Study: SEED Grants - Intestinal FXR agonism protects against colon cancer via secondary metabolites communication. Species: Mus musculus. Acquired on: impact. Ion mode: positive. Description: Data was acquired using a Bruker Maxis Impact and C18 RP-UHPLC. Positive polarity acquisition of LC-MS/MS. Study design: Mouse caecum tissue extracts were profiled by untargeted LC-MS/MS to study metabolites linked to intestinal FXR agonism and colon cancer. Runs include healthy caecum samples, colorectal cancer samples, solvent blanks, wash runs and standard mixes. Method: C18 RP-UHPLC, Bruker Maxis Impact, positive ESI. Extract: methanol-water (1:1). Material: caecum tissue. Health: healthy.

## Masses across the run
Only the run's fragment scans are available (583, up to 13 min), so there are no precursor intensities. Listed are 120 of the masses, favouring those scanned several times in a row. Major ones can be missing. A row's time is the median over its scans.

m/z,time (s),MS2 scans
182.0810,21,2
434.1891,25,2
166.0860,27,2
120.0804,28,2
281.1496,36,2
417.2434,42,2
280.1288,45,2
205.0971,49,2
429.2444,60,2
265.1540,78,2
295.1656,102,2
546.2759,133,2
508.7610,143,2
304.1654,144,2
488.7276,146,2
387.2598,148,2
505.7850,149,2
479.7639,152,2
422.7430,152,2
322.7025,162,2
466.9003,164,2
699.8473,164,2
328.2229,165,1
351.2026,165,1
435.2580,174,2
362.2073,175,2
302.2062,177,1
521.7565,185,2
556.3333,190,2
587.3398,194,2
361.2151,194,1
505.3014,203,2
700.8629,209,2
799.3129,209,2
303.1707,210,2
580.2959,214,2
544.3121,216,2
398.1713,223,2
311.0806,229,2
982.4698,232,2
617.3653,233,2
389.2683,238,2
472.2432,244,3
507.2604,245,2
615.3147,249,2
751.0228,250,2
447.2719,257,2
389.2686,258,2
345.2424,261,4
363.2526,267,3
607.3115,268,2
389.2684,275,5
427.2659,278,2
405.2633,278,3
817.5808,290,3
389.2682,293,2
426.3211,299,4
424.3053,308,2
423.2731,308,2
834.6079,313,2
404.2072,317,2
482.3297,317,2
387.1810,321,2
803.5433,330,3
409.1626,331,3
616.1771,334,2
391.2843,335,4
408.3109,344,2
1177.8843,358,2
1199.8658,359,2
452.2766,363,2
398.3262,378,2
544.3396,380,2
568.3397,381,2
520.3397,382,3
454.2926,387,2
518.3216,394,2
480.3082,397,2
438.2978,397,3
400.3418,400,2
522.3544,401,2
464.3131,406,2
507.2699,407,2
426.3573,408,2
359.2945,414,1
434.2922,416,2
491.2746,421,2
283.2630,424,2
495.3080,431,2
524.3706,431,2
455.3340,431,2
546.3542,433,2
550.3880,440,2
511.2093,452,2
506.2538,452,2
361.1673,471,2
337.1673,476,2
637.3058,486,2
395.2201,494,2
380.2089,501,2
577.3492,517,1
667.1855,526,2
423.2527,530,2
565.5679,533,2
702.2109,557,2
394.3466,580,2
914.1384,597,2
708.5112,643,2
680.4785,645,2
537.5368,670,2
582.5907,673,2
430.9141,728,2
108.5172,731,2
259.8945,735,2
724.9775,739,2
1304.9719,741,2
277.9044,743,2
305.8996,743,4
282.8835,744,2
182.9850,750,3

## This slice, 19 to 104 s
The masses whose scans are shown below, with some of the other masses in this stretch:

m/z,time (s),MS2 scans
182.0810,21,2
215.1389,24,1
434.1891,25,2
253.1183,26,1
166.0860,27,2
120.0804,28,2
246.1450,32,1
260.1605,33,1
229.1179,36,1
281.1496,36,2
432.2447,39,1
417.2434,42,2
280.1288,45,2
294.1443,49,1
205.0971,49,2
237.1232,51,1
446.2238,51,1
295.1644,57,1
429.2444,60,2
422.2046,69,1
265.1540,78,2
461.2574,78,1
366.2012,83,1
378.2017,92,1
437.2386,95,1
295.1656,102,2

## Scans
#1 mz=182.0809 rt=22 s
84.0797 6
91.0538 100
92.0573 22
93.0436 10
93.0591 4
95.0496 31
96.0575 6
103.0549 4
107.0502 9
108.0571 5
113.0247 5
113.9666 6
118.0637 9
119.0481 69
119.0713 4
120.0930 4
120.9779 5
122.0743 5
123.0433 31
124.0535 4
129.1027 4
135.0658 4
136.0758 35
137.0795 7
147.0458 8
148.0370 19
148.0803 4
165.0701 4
Mass differences fit CH2O2 to 136.0758. Likely Tyrosine, NC(Cc1ccc(O)cc1)C(=O)O (C9H11NO3, [M+H]+). Class: Carboxylic acids and derivatives. A better scan would help confirm this.
Candidates for C9H11NO3 [M+H]+, with the chance of each:
  Tyrosine, NC(Cc1ccc(O)cc1)C(=O)O (0.83)
  other (0.17)

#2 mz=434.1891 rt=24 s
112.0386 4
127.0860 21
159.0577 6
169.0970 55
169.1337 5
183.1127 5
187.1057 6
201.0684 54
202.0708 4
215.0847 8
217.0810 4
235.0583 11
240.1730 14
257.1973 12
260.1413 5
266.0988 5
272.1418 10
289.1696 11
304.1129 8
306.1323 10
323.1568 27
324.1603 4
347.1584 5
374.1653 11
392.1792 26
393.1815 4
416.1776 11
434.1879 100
Mass differences fit H2O to 416.1776, C2H2O to 392.1792. Likely formula C17H31N5O4S2 ([M+H]+, ion C17H32N5O4S2+).

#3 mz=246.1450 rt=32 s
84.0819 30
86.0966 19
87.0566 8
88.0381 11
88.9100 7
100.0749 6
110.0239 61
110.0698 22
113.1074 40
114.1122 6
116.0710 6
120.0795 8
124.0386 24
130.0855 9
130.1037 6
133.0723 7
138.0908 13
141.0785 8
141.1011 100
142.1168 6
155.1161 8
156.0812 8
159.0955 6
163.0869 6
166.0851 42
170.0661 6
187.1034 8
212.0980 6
Fragments with one fitting formula: 138.0908 C8H12NO+, 116.0710 C5H10NO2+, 113.1074 C6H13N2+, 110.0239 C5H4NO2+, 86.0966 C5H12N+.

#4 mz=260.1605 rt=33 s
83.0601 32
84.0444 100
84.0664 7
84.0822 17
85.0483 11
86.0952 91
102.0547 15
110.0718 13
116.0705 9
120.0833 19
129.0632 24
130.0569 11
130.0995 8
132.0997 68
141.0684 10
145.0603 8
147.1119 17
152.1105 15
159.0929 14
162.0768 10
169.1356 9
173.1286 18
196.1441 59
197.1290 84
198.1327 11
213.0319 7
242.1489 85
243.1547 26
Mass differences fit H2O to 242.1489, CH2O2 + H2O to 196.1441. Assigned ions: 242.1489 C11H20N3O3+, 197.1290 C10H17N2O2+, 196.1441 C10H18N3O+, 173.1286 C8H17N2O2+, 84.0444 C4H6NO+, 83.0601 C4H7N2+. Tentatively Gln-Leu, CC(C)CC(NC(=O)C(N)CCC(N)=O)C(=O)O or a related isomer (C11H21N3O4, [M+H]+). Class: Carboxylic acids and derivatives.

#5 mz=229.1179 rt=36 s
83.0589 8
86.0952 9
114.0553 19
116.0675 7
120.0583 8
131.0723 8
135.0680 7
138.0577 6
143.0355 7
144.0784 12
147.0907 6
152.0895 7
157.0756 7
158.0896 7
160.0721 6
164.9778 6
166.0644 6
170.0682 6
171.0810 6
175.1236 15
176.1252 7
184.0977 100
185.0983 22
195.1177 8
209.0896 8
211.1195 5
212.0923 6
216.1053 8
Ion formula probably C10H17N2O4+. A better scan would help confirm this.

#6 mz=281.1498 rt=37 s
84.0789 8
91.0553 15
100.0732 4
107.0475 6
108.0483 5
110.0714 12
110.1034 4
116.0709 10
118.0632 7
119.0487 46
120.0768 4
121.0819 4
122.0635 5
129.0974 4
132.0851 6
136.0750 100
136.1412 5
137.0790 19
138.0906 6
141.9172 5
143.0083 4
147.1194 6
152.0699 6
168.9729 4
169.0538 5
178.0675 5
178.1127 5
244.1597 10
Fragments: 152.0699 C8H10NO2+, 143.0083 C4H3N2O4+, 138.0906 C8H12NO+, 136.0750 C8H10NO+, 119.0487 C8H7O+, 116.0709 C5H10NO2+. Tentatively Tyrosyl-Valine, CC(C)C(NC(=O)C(N)Cc1ccc(O)cc1)C(=O)O or a related isomer (C14H20N2O4, [M+H]+). Class: Carboxylic acids and derivatives.

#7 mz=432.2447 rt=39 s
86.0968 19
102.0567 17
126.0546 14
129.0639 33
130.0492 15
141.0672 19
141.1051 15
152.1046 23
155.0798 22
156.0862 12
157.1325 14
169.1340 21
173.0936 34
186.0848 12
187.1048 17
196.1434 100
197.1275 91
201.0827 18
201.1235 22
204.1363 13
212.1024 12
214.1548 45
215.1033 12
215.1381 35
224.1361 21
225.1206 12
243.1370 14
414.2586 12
Fragments with one fitting formula: 130.0492 C5H8NO3+, 126.0546 C6H8NO2+, 86.0968 C5H12N+. Often a marker: 86.0968 (leucine or isoleucine immonium); isomers are possible.

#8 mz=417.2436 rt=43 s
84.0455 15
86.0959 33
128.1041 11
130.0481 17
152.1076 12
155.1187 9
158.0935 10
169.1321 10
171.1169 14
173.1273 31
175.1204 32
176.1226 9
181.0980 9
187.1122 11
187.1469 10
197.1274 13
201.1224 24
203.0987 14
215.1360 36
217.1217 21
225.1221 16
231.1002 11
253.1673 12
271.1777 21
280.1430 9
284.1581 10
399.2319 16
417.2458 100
Mass differences fit H2O to 399.2319. Fragments with one fitting formula: 171.1169 C13H15+, 86.0959 C5H12N+. Often a marker: 86.0959 (leucine or isoleucine immonium); isomers are possible.

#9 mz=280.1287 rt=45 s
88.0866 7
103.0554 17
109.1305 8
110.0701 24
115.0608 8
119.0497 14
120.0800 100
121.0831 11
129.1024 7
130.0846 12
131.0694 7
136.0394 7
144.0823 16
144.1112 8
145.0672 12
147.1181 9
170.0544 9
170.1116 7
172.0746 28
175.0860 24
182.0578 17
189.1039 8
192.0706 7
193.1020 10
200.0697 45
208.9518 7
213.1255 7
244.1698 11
Assigned ions: 200.0697 C12H10NO2+, 120.0800 C8H10N+. Ion formula probably C13H18N3O4+. Class: Carboxylic acids and derivatives.
Candidates for C13H17N3O4 [M+H]+, with the chance of each:
  NC(=O)C(Cc1ccccc1)NC(=O)C(N)CC(=O)O (0.34)
  other (0.66)

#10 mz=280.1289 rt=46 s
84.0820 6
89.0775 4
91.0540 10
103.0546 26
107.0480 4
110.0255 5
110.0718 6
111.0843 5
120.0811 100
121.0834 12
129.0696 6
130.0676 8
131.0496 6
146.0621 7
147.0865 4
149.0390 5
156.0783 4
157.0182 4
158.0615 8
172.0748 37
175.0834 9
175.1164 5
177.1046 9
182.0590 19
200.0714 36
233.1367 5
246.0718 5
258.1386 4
Assigned product ions: 182.0590 C12H8NO+, 172.0748 C11H10NO+, 120.0811 C8H10N+, 103.0546 C8H7+. Likely asparaginyl-phenylalanine, NC(=O)CC(N)C(=O)NC(Cc1ccccc1)C(=O)O or a close isomer (C13H17N3O4, [M+H]+). Class: Carboxylic acids and derivatives.
Candidates for C13H17N3O4 [M+H]+, with the chance of each:
  asparaginyl-phenylalanine, NC(=O)CC(N)C(=O)NC(Cc1ccccc1)C(=O)O (0.33)
  other (0.67)

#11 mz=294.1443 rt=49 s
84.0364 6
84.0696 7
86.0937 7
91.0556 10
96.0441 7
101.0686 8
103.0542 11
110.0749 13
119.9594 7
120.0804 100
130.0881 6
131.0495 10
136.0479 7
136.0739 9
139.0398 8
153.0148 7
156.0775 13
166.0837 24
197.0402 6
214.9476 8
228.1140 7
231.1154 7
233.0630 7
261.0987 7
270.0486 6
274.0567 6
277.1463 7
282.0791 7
Fragment formulas: 131.0495 C9H7O+, 120.0804 C8H10N+, 103.0542 C8H7+, 96.0441 C5H6NO+. Likely formula C14H19N3O4 ([M+H]+, ion C14H20N3O4+). Class: Carboxylic acids and derivatives.
Candidates for C14H19N3O4 [M+H]+, with the chance of each:
  Ala-Gly-Phe, CC(N)C(=O)NCC(=O)NC(Cc1ccccc1)C(=O)O (0.12)
  Phe-Gln, NC(=O)CCC(NC(=O)C(N)Cc1ccccc1)C(=O)O (0.04)
  Phe-Gly-Ala, CC(NC(=O)CNC(=O)C(N)Cc1ccccc1)C(=O)O (0.03)
  other (0.81)

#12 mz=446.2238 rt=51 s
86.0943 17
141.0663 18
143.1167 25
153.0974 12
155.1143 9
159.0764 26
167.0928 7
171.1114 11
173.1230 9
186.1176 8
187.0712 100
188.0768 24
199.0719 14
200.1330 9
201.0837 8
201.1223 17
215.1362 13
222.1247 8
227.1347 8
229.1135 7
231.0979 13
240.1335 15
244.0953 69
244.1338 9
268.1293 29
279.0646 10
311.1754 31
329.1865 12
Fragments with one fitting formula: 167.0928 C7H11N4O+, 159.0764 C6H11N2O3+.

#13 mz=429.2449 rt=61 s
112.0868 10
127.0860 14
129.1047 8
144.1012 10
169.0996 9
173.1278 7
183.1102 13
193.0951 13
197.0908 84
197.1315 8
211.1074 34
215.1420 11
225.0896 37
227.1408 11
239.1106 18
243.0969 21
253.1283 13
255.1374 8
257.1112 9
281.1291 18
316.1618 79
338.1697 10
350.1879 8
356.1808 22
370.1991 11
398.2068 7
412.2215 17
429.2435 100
Fragments with one fitting formula: 127.0860 C6H11N2O+, 112.0868 C5H10N3+.

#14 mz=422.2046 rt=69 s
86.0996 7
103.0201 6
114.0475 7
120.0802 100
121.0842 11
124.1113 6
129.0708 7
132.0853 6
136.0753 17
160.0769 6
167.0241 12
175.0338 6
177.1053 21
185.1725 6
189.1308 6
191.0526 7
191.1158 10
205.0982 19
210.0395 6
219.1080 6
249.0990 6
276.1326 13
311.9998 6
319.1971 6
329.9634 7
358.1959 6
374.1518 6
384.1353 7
Fragments with one fitting formula: 136.0753 C8H10NO+, 124.1113 C8H14N+, 120.0802 C8H10N+. Often a marker: 136.0753 (tyrosine immonium), 120.0802 (phenylalanine immonium); isomers are possible.

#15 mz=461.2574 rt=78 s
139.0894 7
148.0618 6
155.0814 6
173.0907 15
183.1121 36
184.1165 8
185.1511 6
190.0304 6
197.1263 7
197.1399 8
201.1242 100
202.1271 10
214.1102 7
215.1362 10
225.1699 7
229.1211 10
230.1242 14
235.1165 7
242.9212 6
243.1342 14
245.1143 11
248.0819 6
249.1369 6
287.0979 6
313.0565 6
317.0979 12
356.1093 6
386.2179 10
Fragments with one fitting formula: 155.0814 C7H11N2O2+, 148.0618 C6H6N5+.

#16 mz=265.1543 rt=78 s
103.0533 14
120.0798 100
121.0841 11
Likely formula C14H20N2O3 ([M+H]+, ion C14H21N2O3+). Class: Carboxylic acids and derivatives. A better scan would help confirm this.
Candidates for C14H20N2O3 [M+H]+, with the chance of each:
  2-(butylcarbamoylamino)-3-phenylpropanoic acid, CCCCNC(=O)NC(Cc1ccccc1)C(=O)O (0.12)
  other (0.88)

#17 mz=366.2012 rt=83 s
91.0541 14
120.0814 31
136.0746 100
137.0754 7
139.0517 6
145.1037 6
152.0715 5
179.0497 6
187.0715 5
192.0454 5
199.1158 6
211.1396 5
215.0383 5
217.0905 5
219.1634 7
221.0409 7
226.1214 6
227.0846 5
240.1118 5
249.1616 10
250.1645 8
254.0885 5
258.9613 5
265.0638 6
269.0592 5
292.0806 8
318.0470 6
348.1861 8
Ion formula C18H28N3O5+; adduct and structure open. A better scan would help confirm this.
Candidates for C18H27N3O5 [M+H]+, with the chance of each:
  Tyr-Leu-Ala, CC(C)CC(NC(=O)C(N)Cc1ccc(O)cc1)C(=O)NC(C)C(=O)O (0.12)
  Tyr-Ile-Ala, CCC(C)C(NC(=O)C(N)Cc1ccc(O)cc1)C(=O)NC(C)C(=O)O (0.07)
  Tyr-Ala-Leu, CC(C)CC(NC(=O)C(C)NC(=O)C(N)Cc1ccc(O)cc1)C(=O)O (0.06)
  Ile-Tyr-Ala, CCC(C)C(N)C(=O)NC(Cc1ccc(O)cc1)C(=O)NC(C)C(=O)O (0.06)
  Leu-Tyr-Ala, CC(C)CC(N)C(=O)NC(Cc1ccc(O)cc1)C(=O)NC(C)C(=O)O (0.04)
  other (0.65)

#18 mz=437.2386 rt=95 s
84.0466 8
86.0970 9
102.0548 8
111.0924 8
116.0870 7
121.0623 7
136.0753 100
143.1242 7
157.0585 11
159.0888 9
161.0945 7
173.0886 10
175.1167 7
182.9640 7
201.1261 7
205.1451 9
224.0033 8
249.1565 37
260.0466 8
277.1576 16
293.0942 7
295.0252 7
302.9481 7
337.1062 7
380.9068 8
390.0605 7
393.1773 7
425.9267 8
Fragment formulas: 205.1451 C11H17N4+, 136.0753 C8H10NO+. Ion formula probably C21H33N4O6+.

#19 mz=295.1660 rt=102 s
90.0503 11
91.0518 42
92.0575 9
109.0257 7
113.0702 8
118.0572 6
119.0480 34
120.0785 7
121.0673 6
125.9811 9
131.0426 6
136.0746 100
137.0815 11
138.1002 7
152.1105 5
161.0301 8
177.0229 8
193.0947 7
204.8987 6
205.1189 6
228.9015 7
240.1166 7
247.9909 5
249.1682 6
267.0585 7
Likely formula C15H22N2O4 ([M+H]+, ion C15H23N2O4+). Class: Carboxylic acids and derivatives. A better scan would help confirm this.

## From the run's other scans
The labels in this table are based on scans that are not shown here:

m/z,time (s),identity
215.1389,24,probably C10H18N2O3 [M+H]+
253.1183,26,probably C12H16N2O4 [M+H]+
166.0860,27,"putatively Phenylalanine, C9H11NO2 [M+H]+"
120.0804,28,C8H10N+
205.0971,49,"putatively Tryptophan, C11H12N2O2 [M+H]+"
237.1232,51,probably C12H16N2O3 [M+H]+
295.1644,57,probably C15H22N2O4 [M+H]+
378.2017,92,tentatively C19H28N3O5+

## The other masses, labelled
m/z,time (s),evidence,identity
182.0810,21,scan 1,"likely Tyrosine, C9H11NO3 [M+H]+"
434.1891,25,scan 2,probably C17H31N5O4S2 [M+H]+
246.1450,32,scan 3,unlabelled
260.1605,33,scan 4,"tentatively Gln-Leu or an isomer, C11H21N3O4 [M+H]+"
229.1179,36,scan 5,tentatively C10H17N2O4+
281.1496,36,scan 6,"tentatively Tyrosyl-Valine or an isomer, C14H20N2O4 [M+H]+"
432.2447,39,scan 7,unlabelled
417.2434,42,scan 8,unlabelled
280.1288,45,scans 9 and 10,"likely asparaginyl-phenylalanine or an isomer, C13H17N3O4 [M+H]+"
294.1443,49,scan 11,probably C14H19N3O4 [M+H]+
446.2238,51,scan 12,unlabelled
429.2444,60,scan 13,unlabelled
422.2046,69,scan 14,unlabelled
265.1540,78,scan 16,probably C14H20N2O3 [M+H]+
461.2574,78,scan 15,unlabelled
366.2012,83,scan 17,probably C18H28N3O5+
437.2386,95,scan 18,tentatively C21H33N4O6+
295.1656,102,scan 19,probably C15H22N2O4 [M+H]+